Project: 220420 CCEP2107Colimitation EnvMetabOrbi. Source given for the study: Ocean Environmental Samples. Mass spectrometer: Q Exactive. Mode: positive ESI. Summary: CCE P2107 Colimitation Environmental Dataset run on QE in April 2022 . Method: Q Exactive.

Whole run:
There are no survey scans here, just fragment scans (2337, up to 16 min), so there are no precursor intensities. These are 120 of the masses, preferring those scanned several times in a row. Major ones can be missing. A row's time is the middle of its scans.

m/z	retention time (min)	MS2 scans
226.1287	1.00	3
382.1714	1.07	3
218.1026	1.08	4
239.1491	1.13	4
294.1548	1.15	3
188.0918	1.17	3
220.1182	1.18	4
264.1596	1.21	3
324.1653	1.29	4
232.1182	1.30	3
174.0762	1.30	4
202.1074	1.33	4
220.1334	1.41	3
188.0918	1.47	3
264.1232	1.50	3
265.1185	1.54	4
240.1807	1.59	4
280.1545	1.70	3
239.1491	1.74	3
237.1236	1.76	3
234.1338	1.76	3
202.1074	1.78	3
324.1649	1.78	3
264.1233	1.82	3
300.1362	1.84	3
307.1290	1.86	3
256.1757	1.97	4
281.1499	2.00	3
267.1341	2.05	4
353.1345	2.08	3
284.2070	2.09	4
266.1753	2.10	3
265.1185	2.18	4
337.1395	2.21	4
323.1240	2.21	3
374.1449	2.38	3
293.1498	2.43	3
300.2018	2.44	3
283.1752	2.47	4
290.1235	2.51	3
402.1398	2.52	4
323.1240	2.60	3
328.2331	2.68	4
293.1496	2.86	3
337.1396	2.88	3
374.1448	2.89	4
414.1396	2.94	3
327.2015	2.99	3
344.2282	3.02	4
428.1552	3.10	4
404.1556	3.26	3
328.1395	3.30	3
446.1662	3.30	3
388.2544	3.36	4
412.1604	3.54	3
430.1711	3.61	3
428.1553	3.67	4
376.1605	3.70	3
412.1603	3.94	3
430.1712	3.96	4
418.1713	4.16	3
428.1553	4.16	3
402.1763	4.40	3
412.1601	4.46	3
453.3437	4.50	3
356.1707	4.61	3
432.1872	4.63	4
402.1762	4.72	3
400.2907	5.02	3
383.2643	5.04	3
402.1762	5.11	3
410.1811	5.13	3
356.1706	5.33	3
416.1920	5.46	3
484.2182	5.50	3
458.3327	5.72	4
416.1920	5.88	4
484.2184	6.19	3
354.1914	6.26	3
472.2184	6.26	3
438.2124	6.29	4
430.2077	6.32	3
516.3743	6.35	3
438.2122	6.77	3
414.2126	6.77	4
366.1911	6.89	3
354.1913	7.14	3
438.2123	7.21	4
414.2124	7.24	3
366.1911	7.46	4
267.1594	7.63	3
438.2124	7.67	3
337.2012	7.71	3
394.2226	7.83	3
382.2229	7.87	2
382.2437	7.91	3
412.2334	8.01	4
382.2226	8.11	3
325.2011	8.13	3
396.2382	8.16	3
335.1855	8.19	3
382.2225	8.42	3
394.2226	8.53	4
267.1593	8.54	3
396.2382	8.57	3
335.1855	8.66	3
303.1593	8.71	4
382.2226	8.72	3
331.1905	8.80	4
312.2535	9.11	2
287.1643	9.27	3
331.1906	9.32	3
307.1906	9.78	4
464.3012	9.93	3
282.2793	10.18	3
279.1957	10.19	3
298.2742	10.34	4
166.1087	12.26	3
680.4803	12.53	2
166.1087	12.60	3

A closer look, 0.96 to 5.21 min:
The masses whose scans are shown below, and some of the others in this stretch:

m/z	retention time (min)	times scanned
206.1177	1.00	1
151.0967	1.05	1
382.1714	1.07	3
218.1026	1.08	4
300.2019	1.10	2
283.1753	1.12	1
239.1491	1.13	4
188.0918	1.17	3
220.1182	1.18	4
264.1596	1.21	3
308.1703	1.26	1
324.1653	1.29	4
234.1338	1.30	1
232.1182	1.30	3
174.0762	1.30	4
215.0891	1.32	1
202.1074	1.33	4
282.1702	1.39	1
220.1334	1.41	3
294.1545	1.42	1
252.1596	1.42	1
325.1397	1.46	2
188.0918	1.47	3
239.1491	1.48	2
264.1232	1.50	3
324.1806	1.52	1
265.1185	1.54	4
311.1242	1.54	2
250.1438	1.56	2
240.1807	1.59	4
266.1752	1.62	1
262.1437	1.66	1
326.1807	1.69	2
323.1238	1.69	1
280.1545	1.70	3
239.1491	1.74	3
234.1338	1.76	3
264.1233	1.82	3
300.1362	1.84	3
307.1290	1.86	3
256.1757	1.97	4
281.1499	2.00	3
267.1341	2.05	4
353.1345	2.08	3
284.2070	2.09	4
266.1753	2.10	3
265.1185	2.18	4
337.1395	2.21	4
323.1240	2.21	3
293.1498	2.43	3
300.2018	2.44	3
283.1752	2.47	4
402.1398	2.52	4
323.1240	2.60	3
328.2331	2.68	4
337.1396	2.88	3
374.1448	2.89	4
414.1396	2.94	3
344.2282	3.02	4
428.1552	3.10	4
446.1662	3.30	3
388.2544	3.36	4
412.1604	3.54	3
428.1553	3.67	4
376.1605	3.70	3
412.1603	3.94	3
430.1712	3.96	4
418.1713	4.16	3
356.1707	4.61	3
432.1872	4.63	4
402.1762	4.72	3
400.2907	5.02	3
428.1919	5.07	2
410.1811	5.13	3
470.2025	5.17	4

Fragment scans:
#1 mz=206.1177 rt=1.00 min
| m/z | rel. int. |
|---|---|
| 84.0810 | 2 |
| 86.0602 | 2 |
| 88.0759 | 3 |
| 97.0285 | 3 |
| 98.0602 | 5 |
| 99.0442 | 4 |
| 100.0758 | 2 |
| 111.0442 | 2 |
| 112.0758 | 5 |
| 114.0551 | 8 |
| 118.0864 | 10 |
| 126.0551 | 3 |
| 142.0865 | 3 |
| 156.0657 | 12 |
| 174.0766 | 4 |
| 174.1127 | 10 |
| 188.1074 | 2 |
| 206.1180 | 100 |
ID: Ion formula probably C12H16NO2+.
Assigned peaks:
- 206.1180 C12H16NO2+ precursor
- 188.1074 C12H14NO+
- 142.0865 C7H12NO2+
- 126.0551 C6H8NO2+
- 118.0864 C5H12NO2+
- 114.0551 C5H8NO2+
- 112.0758 C6H10NO+
- 111.0442 C6H7O2+
- 100.0758 C5H10NO+
- 99.0442 C5H7O2+
- 98.0602 C5H8NO+
- 97.0285 C5H5O2+
- 88.0759 C4H10NO+
- 86.0602 C4H8NO+
- 84.0810 C5H10N+

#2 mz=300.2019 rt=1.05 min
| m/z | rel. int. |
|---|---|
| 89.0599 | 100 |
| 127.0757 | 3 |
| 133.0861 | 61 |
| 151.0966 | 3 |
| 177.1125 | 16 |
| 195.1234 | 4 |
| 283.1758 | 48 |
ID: Hexaethylene glycol, OCCOCCOCCOCCOCCOCCO; C12H26O7, [M+NH4]+. No standard was run.
Chance of each structure for C12H26O7 [M+NH4]+:
- Hexaethylene glycol, OCCOCCOCCOCCOCCOCCO 93%
- other 7%
Assigned peaks:
- 283.1758 C12H27O7+
- 133.0861 C6H13O3+ (*CCOCCOCCO)
- 89.0599 C4H9O2+ (*CCOCCO)

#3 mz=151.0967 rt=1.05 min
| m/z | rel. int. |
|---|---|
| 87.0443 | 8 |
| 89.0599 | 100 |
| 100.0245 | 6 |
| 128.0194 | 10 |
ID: Likely Triethylene glycol, OCCOCCOCCO (C6H14O4, [M+H]+).
Chance of each structure for C6H14O4 [M+H]+:
- Triethylene glycol, OCCOCCOCCO 80%
- other 20%
Assigned peaks:
- 89.0599 C4H9O2+ (*CCOCCO)
- 87.0443 C4H7O2+

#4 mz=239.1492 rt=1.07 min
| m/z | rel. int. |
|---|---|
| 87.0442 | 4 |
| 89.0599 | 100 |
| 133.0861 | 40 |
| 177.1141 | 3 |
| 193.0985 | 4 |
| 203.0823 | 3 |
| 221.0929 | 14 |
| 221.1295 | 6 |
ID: Likely pentaethylene glycol, OCCOCCOCCOCCOCCO (C10H22O6, [M+H]+). Class: Organooxygen compounds.
Chance of each structure for C10H22O6 [M+H]+:
- pentaethylene glycol, OCCOCCOCCOCCOCCO 77%
- other 23%
Assigned peaks:
- 133.0861 C6H13O3+ (*CCOCCOCCO)
- 89.0599 C4H9O2+ (*CCOCCO)

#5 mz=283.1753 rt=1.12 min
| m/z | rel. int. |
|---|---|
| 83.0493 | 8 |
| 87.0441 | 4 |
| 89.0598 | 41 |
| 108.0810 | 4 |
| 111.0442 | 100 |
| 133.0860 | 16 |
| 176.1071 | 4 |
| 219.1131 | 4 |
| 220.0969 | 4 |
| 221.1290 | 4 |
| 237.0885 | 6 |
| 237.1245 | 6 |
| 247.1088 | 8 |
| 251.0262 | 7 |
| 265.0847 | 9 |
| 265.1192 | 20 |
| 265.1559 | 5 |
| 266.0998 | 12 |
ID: Comes out with scan 2, and the two masses fit one molecule, C12H26O7, as [M+NH4]+ there and [M+H]+ here. From this scan alone: Candidate ion formulas, none certain: C12H27O7+, score 0.39. Fragments with one fitting formula: 133.0860 C6H13O3+, 89.0598 C4H9O2+, 83.0493 C5H7O+. Often a marker: 133.0860 (polyethylene glycol unit), 89.0598 (polyethylene glycol unit); isomers are possible.

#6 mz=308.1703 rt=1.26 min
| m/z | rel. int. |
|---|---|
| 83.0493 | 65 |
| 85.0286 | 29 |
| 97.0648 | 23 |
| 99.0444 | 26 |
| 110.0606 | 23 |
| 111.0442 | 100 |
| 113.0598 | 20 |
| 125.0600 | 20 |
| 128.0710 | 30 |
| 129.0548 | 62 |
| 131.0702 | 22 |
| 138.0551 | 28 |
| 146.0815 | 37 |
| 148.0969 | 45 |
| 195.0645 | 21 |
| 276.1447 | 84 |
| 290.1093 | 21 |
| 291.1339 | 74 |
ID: Mass differences fit CH4O to 276.1447. Fragments with one fitting formula: 148.0969 C6H14NO3+, 146.0815 C6H12NO3+, 131.0702 C6H11O3+, 129.0548 C6H9O3+, 128.0710 C6H10NO2+, 113.0598 C6H9O2+, 110.0606 C6H8NO+, 99.0444 C5H7O2+, 97.0648 C6H9O+, 85.0286 C4H5O2+, 83.0493 C5H7O+.

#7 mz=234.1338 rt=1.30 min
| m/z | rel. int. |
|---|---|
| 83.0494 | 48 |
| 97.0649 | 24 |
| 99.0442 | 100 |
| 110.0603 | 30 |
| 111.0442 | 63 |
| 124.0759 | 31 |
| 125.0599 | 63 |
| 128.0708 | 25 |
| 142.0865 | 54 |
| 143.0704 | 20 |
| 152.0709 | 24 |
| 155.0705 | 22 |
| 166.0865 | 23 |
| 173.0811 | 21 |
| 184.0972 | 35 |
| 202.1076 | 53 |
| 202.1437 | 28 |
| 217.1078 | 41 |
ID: [M+H]+ of C10H19NO5; a weak lead is N-(4-hydroxy-2,5-dimethoxy-6-methyloxan-3-yl)acetamide, COC1OC(C)C(OC)C(O)C1NC(C)=O or something close to it. Class: Organooxygen compounds.
Assigned peaks:
- 217.1078 C10H17O5+
- 202.1076 C9H16NO4+
- 184.0972 C9H14NO3+
- 173.0811 C8H13O4+
- 166.0865 C9H12NO2+
- 155.0705 C8H11O3+
- 152.0709 C8H10NO2+
- 143.0704 C7H11O3+
- 142.0865 C7H12NO2+
- 128.0708 C6H10NO2+
- 125.0599 C7H9O2+
- 124.0759 C7H10NO+
- 111.0442 C6H7O2+
- 110.0603 C6H8NO+
- 99.0442 C5H7O2+
- 97.0649 C6H9O+
- 83.0494 C5H7O+

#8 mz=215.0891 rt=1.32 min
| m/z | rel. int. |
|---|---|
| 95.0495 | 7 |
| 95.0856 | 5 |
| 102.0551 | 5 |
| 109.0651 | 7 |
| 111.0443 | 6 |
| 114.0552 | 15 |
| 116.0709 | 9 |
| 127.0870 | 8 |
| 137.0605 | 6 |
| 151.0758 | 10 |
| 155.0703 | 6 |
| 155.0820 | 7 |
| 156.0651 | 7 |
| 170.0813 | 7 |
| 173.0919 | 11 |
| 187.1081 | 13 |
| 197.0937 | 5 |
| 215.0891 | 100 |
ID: Fragments with one fitting formula: 173.0919 C7H13N2O3+, 170.0813 C8H12NO3+, 155.0820 C7H11N2O2+.

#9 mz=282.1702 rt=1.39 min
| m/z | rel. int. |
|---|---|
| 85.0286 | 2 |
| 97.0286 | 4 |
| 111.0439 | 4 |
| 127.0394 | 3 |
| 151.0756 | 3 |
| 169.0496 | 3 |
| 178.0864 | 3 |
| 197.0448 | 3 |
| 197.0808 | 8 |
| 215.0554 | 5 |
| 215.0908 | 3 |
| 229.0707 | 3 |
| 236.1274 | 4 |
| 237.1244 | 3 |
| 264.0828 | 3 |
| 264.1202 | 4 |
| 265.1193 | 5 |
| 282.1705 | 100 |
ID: Ion formula probably C15H24NO4+.
Assigned peaks:
- 282.1705 C15H24NO4+ precursor
- 236.1274 C13H18NO3+
- 197.0808 C10H13O4+
- 178.0864 C10H12NO2+
- 169.0496 C8H9O4+
- 151.0756 C9H11O2+
- 127.0394 C6H7O3+
- 111.0439 C6H7O2+
- 97.0286 C5H5O2+
- 85.0286 C4H5O2+

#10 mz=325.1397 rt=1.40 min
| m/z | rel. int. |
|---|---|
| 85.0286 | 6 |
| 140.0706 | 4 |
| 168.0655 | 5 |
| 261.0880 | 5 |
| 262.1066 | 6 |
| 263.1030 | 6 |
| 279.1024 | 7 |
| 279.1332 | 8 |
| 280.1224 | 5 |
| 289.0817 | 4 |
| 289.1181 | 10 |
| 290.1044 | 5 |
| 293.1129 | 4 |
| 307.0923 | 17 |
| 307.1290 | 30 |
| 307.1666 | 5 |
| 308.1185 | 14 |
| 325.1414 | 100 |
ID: C15H21N2O6+; most likely C15H20N2O6 as [M+H]+. No structure assigned.
Assigned peaks:
- 325.1414 C15H21N2O6+ precursor
- 307.1290 C15H19N2O5+
- 293.1129 C14H17N2O5+
- 289.1181 C15H17N2O4+
- 279.1332 C14H19N2O4+
- 263.1030 C13H15N2O4+
- 262.1066 C14H16NO4+
- 261.0880 C13H13N2O4+
- 168.0655 C8H10NO3+
- 140.0706 C7H10NO2+
- 85.0286 C4H5O2+

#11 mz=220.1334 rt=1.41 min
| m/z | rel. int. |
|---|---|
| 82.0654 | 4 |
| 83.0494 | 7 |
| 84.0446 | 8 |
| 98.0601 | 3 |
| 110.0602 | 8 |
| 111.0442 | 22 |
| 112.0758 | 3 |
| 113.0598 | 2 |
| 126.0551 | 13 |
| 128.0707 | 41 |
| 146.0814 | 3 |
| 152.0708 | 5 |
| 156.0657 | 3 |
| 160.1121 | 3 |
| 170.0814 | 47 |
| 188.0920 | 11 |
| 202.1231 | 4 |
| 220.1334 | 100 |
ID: C13H18NO2+; most likely C13H17NO2 as [M+H]+. No structure assigned.
Assigned peaks:
- 220.1334 C13H18NO2+ precursor
- 202.1231 C13H16NO+
- 160.1121 C11H14N+
- 152.0708 C8H10NO2+
- 128.0707 C6H10NO2+
- 126.0551 C6H8NO2+
- 113.0598 C6H9O2+
- 112.0758 C6H10NO+
- 111.0442 C6H7O2+
- 110.0602 C6H8NO+
- 98.0601 C5H8NO+
- 84.0446 C4H6NO+
- 83.0494 C5H7O+
- 82.0654 C5H8N+

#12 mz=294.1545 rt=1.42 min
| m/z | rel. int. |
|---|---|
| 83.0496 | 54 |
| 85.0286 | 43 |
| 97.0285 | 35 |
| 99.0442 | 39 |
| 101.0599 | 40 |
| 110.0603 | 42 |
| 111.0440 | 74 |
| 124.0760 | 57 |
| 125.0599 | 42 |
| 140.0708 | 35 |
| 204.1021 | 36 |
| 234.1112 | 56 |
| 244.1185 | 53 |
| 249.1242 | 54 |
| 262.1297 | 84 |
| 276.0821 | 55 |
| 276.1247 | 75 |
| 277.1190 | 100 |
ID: C12H24NO7+; most likely C12H23NO7 as [M+H]+. No structure assigned. This scan alone may not settle the call.
Assigned peaks:
- 262.1297 C11H20NO6+
- 244.1185 C11H18NO5+
- 204.1021 C12H14NO2+
- 140.0708 C7H10NO2+
- 125.0599 C7H9O2+
- 124.0760 C7H10NO+
- 111.0440 C6H7O2+
- 110.0603 C6H8NO+
- 101.0599 C5H9O2+
- 99.0442 C5H7O2+
- 97.0285 C5H5O2+
- 85.0286 C4H5O2+
- 83.0496 C5H7O+

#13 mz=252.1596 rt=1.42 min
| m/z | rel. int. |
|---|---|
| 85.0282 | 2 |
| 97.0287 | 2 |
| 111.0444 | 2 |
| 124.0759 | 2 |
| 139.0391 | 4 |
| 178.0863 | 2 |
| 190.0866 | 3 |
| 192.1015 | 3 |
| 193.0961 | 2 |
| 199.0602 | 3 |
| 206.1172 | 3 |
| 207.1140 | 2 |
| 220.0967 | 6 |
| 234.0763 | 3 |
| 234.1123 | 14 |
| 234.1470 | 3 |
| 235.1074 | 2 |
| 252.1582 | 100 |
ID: Ion formula probably C14H22NO3+. This scan alone may not settle the call.

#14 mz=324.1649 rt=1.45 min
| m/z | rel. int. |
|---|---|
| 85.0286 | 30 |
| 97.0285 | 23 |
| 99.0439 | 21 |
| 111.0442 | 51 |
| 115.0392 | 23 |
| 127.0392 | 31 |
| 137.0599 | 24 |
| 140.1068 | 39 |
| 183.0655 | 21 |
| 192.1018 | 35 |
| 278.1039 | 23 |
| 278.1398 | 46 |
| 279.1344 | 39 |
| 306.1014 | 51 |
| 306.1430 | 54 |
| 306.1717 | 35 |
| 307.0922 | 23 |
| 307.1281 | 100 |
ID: Fragments with one fitting formula: 140.1068 C8H14NO+, 137.0599 C8H9O2+, 127.0392 C6H7O3+, 115.0392 C5H7O3+, 111.0442 C6H7O2+, 99.0439 C5H7O2+, 97.0285 C5H5O2+, 85.0286 C4H5O2+.

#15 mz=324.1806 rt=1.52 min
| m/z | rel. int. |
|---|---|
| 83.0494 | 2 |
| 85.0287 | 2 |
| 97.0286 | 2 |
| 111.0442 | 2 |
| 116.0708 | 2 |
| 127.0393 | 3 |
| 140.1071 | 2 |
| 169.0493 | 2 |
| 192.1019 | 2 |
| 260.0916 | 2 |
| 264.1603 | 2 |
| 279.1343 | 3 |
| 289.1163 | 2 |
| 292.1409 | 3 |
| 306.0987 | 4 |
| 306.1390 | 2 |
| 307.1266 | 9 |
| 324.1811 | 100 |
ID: C17H26NO5+; most likely C17H25NO5 as [M+H]+. No structure assigned. This scan alone may not settle the call.
Chance of each structure for C17H25NO5 [M+H]+:
- Alloxydim, C=CCON=C(CCC)C1=C(O)C(C(=O)OC)C(C)(C)CC1=O 33%
- other 67%
Assigned peaks:
- 324.1811 C17H26NO5+ precursor
- 264.1603 C15H22NO3+
- 192.1019 C11H14NO2+
- 169.0493 C8H9O4+
- 140.1071 C8H14NO+
- 127.0393 C6H7O3+
- 116.0708 C5H10NO2+
- 111.0442 C6H7O2+
- 97.0286 C5H5O2+
- 85.0287 C4H5O2+
- 83.0494 C5H7O+

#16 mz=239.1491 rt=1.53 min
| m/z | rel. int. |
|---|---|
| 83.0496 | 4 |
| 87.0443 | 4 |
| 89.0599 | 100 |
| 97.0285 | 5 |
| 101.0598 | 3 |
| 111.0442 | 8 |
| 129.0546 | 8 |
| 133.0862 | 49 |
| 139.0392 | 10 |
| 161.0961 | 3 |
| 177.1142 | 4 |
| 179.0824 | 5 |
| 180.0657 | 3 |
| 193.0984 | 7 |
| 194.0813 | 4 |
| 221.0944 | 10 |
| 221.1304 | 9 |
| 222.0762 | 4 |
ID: Candidate ion formulas, none certain: C10H23O6+, score 0.53. Top candidate: [M+H]+ of C10H22O6. If C10H23O6+: peaks explained: 133.0862 C6H13O3+, 129.0546 C6H9O3+, 111.0442 C6H7O2+, 97.0285 C5H5O2+, 89.0599 C4H9O2+, 87.0443 C4H7O2+.

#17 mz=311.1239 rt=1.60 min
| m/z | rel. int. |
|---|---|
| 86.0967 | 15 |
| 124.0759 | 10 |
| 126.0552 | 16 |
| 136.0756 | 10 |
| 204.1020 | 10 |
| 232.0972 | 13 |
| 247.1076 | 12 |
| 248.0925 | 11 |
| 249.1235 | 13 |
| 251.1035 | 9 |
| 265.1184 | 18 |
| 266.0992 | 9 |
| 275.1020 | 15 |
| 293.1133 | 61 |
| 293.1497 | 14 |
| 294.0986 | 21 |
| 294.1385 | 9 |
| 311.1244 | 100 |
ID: C14H19N2O6+; most likely C14H18N2O6 as [M+H]+. No structure assigned.
Assigned peaks:
- 311.1244 C14H19N2O6+ precursor
- 293.1133 C14H17N2O5+
- 275.1020 C14H15N2O4+
- 265.1184 C13H17N2O4+
- 251.1035 C12H15N2O4+
- 249.1235 C13H17N2O3+
- 248.0925 C13H14NO4+
- 247.1076 C13H15N2O3+
- 232.0972 C13H14NO3+
- 204.1020 C12H14NO2+
- 136.0756 C8H10NO+
- 126.0552 C6H8NO2+
- 124.0759 C7H10NO+
- 86.0967 C5H12N+

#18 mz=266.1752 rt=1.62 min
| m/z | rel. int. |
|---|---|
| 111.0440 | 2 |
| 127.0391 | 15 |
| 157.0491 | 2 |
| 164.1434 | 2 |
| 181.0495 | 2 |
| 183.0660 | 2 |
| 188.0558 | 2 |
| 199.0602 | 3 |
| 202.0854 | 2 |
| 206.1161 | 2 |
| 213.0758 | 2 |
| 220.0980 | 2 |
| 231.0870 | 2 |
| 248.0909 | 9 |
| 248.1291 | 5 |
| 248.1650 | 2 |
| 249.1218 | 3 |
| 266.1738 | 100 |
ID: Ion formula probably C15H24NO3+.

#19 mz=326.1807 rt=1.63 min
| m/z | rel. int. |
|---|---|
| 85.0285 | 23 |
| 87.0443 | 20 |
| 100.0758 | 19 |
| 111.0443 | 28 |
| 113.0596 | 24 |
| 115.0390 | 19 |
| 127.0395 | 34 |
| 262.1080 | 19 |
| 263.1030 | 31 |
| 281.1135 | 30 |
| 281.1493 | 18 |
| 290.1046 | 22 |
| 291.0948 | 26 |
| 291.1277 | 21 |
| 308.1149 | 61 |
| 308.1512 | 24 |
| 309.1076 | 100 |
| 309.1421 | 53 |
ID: Fragments with one fitting formula: 127.0395 C6H7O3+, 115.0390 C5H7O3+, 113.0596 C6H9O2+, 111.0443 C6H7O2+, 100.0758 C5H10NO+, 87.0443 C4H7O2+, 85.0285 C4H5O2+.

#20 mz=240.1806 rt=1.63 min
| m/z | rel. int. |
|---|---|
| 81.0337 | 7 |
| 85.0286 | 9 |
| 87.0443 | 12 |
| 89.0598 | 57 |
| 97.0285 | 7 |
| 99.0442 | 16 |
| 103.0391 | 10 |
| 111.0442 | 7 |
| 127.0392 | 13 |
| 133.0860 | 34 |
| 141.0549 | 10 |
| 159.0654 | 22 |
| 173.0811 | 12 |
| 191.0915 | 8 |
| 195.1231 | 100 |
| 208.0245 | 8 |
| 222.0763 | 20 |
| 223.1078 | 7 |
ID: C10H26NO5+; most likely C10H22O5 as [M+NH4]+. No structure assigned. Class: Organooxygen compounds.
Chance of each structure for C10H22O5 [M+NH4]+:
- 3,6,9,12-Tetraoxatetradecan-1-ol, CCOCCOCCOCCOCCO 43%
- other 57%
Assigned peaks:
- 195.1231 C8H19O5+
- 111.0442 C6H7O2+
- 103.0391 C4H7O3+
- 99.0442 C5H7O2+
- 97.0285 C5H5O2+
- 89.0598 C4H9O2+
- 87.0443 C4H7O2+
- 85.0286 C4H5O2+
- 81.0337 C5H5O+

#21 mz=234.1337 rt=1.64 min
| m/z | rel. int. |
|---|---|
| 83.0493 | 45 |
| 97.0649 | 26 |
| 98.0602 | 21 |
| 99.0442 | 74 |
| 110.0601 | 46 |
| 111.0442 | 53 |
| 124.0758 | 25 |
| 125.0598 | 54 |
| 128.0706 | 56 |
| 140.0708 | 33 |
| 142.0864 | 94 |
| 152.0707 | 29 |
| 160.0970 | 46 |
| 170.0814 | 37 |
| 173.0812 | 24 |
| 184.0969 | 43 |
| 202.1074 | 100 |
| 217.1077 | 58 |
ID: [M+H]+ of C10H19NO5; a weak lead is N-(4-hydroxy-2,5-dimethoxy-6-methyloxan-3-yl)acetamide, COC1OC(C)C(OC)C(O)C1NC(C)=O or something close to it. Class: Organooxygen compounds.
Assigned peaks:
- 217.1077 C10H17O5+
- 202.1074 C9H16NO4+
- 184.0969 C9H14NO3+
- 173.0812 C8H13O4+
- 170.0814 C8H12NO3+
- 160.0970 C7H14NO3+
- 152.0707 C8H10NO2+
- 142.0864 C7H12NO2+
- 140.0708 C7H10NO2+
- 128.0706 C6H10NO2+
- 125.0598 C7H9O2+
- 124.0758 C7H10NO+
- 111.0442 C6H7O2+
- 110.0601 C6H8NO+
- 99.0442 C5H7O2+
- 98.0602 C5H8NO+
- 97.0649 C6H9O+
- 83.0493 C5H7O+

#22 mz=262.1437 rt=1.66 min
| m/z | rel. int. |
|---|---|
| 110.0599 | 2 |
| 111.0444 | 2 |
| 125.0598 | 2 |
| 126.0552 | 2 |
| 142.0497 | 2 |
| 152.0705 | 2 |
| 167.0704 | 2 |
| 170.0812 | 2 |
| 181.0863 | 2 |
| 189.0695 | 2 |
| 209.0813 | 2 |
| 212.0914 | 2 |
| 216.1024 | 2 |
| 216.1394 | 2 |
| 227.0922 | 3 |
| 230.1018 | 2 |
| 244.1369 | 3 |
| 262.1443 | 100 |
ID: Composition C15H20NO3+; not identified further. This scan alone may not settle the call.
Chance of each structure for C15H19NO3 [M+H]+:
- CC1=C2CC34OC3(C)CC3NC34C(C)CC2OC1=O 17%
- O=C1C=C2C(CCN3C(=O)CC4CCCCC243)CO1 12%
- other 71%
Assigned peaks:
- 262.1443 C15H20NO3+ precursor
- 216.1394 C14H18NO+
- 216.1024 C13H14NO2+
- 181.0863 C10H13O3+
- 170.0812 C8H12NO3+
- 167.0704 C9H11O3+
- 152.0705 C8H10NO2+
- 142.0497 C6H8NO3+
- 126.0552 C6H8NO2+
- 125.0598 C7H9O2+
- 111.0444 C6H7O2+
- 110.0599 C6H8NO+

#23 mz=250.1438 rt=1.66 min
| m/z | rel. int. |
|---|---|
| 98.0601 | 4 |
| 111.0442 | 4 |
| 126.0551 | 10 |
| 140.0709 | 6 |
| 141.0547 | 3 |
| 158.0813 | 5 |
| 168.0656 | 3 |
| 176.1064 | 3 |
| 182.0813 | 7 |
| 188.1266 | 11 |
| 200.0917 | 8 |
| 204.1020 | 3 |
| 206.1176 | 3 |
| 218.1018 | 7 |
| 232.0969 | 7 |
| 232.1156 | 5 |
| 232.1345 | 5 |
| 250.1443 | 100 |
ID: Ion formula probably C14H20NO3+.
Assigned peaks:
- 250.1443 C14H20NO3+ precursor
- 206.1176 C12H16NO2+
- 204.1020 C12H14NO2+
- 182.0813 C9H12NO3+
- 176.1064 C11H14NO+
- 168.0656 C8H10NO3+
- 158.0813 C7H12NO3+
- 141.0547 C7H9O3+
- 140.0709 C7H10NO2+
- 126.0551 C6H8NO2+
- 111.0442 C6H7O2+
- 98.0601 C5H8NO+

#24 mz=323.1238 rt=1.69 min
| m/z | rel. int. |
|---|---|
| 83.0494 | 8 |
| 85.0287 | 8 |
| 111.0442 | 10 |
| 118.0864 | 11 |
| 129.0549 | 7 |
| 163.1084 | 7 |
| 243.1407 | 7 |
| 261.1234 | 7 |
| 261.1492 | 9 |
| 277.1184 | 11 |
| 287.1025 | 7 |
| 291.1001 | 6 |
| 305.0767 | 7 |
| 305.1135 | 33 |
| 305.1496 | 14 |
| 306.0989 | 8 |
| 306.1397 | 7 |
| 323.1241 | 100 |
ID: C15H19N2O6+; most likely C15H18N2O6 as [M+H]+. No structure assigned.
Assigned peaks:
- 323.1241 C15H19N2O6+ precursor
- 305.1135 C15H17N2O5+
- 287.1025 C15H15N2O4+
- 277.1184 C14H17N2O4+
- 261.1234 C14H17N2O3+
- 129.0549 C6H9O3+
- 118.0864 C5H12NO2+
- 111.0442 C6H7O2+
- 85.0287 C4H5O2+
- 83.0494 C5H7O+

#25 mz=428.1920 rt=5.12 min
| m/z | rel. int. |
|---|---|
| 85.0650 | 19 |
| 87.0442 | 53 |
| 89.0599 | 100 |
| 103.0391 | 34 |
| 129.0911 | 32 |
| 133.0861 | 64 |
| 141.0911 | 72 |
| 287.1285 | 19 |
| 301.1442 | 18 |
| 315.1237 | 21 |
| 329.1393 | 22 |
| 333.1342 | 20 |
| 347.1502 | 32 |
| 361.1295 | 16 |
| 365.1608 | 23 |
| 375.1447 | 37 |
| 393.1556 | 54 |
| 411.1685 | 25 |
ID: C20H30NO9+; most likely C20H26O9 as [M+NH4]+. No structure assigned.
Assigned peaks:
- 393.1556 C20H25O8+
- 375.1447 C20H23O7+
- 365.1608 C19H25O7+
- 361.1295 C19H21O7+
- 347.1502 C19H23O6+
- 333.1342 C18H21O6+
- 329.1393 C19H21O5+
- 315.1237 C18H19O5+
- 301.1442 C18H21O4+
- 287.1285 C17H19O4+
- 141.0911 C8H13O2+
- 133.0861 C6H13O3+
- 129.0911 C7H13O2+
- 103.0391 C4H7O3+
- 89.0599 C4H9O2+
- 87.0442 C4H7O2+
- 85.0650 C5H9O+

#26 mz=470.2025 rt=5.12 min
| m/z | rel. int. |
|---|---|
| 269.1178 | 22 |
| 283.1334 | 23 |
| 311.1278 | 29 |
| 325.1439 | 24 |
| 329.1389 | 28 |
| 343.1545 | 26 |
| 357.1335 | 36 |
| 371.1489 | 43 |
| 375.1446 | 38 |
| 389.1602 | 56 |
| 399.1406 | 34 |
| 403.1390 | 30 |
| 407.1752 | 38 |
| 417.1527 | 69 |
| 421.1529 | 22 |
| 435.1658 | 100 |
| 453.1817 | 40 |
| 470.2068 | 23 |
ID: C22H32NO10+; most likely C22H28O10 as [M+NH4]+. No structure assigned.
Assigned peaks:
- 470.2068 C22H32NO10+ precursor
- 435.1658 C22H27O9+
- 403.1390 C21H23O8+
- 389.1602 C21H25O7+
- 375.1446 C20H23O7+
- 371.1489 C21H23O6+
- 357.1335 C20H21O6+
- 343.1545 C20H23O5+
- 329.1389 C19H21O5+
- 325.1439 C20H21O4+
- 311.1278 C19H19O4+

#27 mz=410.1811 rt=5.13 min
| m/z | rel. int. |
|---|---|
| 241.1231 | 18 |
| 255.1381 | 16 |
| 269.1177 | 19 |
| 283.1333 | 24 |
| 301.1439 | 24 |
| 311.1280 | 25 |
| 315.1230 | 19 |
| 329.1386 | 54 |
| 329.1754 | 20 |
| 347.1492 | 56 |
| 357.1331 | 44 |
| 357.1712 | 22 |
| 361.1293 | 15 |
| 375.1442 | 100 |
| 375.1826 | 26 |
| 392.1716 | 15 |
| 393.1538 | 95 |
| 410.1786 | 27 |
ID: Composition C20H28NO8+; not identified further.
Assigned peaks:
- 410.1786 C20H28NO8+ precursor
- 393.1538 C20H25O8+
- 392.1716 C20H26NO7+
- 375.1442 C20H23O7+
- 361.1293 C19H21O7+
- 357.1331 C20H21O6+
- 347.1492 C19H23O6+
- 329.1386 C19H21O5+
- 315.1230 C18H19O5+
- 311.1280 C19H19O4+
- 301.1439 C18H21O4+
- 283.1333 C18H19O3+
- 269.1177 C17H17O3+
- 255.1381 C17H19O2+
- 241.1231 C16H17O2+

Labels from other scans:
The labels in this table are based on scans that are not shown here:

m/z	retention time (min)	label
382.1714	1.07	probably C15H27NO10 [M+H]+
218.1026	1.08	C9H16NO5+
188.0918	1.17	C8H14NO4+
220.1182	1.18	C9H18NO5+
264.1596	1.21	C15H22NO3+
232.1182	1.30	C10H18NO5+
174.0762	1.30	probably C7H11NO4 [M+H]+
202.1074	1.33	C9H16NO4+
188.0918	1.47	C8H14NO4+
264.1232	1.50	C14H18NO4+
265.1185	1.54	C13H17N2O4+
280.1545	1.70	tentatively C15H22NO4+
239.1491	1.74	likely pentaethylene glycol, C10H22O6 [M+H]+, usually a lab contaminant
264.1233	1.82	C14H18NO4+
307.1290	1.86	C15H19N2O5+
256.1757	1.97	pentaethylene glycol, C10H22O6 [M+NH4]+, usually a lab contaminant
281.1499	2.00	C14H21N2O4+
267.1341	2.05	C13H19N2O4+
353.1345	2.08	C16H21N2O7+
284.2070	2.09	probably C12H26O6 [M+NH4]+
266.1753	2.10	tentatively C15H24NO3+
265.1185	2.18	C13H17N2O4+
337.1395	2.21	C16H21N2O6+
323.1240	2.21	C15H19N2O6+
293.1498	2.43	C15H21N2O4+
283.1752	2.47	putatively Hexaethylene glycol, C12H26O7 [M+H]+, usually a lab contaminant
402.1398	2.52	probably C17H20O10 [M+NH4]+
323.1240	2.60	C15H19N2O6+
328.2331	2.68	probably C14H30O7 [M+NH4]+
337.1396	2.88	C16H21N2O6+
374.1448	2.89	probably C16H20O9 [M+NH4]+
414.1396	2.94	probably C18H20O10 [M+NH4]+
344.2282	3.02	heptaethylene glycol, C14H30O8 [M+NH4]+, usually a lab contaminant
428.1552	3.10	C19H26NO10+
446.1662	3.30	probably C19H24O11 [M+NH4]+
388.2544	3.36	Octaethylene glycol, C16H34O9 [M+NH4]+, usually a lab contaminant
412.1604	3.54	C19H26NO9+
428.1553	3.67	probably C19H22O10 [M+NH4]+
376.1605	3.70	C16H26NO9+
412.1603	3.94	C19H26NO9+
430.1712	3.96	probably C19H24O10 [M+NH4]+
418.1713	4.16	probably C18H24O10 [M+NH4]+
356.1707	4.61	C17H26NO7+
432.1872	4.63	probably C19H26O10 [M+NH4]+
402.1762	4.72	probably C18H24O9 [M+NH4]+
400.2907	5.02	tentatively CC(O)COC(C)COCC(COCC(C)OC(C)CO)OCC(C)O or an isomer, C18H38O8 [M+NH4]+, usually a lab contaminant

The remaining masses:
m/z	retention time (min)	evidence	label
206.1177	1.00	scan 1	tentatively C12H16NO2+
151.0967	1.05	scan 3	likely Triethylene glycol, C6H14O4 [M+H]+, usually a lab contaminant
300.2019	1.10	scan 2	Hexaethylene glycol, C12H26O7 [M+NH4]+, usually a lab contaminant
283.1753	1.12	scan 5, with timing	probably [M+H]+ of the molecule that gives 300.2019 (Hexaethylene glycol), usually a lab contaminant
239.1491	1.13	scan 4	likely pentaethylene glycol, C10H22O6 [M+H]+, usually a lab contaminant
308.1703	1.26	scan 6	unlabelled
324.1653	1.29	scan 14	unlabelled
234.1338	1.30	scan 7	tentatively N-(4-hydroxy-2,5-dimethoxy-6-methyloxan-3-yl)acetamide or an isomer, C10H19NO5 [M+H]+
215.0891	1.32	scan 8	unlabelled
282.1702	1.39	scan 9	tentatively C15H24NO4+
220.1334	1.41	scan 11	probably C13H17NO2 [M+H]+
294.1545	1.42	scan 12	probably C12H23NO7 [M+H]+
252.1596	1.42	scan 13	tentatively C14H22NO3+
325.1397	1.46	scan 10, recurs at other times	probably C15H20N2O6 [M+H]+ (perhaps background, or a peak's tail)
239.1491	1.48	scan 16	unlabelled
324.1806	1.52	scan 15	probably C17H25NO5 [M+H]+
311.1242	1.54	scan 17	probably C14H18N2O6 [M+H]+
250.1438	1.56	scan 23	tentatively C14H20NO3+
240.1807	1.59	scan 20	probably C10H22O5 [M+NH4]+
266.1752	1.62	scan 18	tentatively C15H24NO3+
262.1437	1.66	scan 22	probably C15H20NO3+
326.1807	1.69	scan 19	unlabelled
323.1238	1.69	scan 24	probably C15H18N2O6 [M+H]+
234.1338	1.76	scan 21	tentatively N-(4-hydroxy-2,5-dimethoxy-6-methyloxan-3-yl)acetamide or an isomer, C10H19NO5 [M+H]+
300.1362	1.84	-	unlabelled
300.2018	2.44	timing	probably [M+NH4]+ of the molecule that gives 283.1752 (putatively Hexaethylene glycol), usually a lab contaminant
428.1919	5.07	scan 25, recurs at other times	probably C20H26O9 [M+NH4]+ (perhaps background, or a peak's tail)
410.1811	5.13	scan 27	C20H28NO8+
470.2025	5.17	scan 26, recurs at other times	probably C22H28O10 [M+NH4]+ (perhaps background, or a peak's tail)

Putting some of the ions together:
- At 1.10 min, 2 masses probably come from one molecule, Hexaethylene glycol (C12H26O7), usually a lab contaminant: 300.2019 [M+NH4]+ and 283.1753 [M+H]+.
- At 2.47 min, 2 masses probably come from one molecule, putatively Hexaethylene glycol (C12H26O7), usually a lab contaminant: 283.1752 [M+H]+ and 300.2018 [M+NH4]+.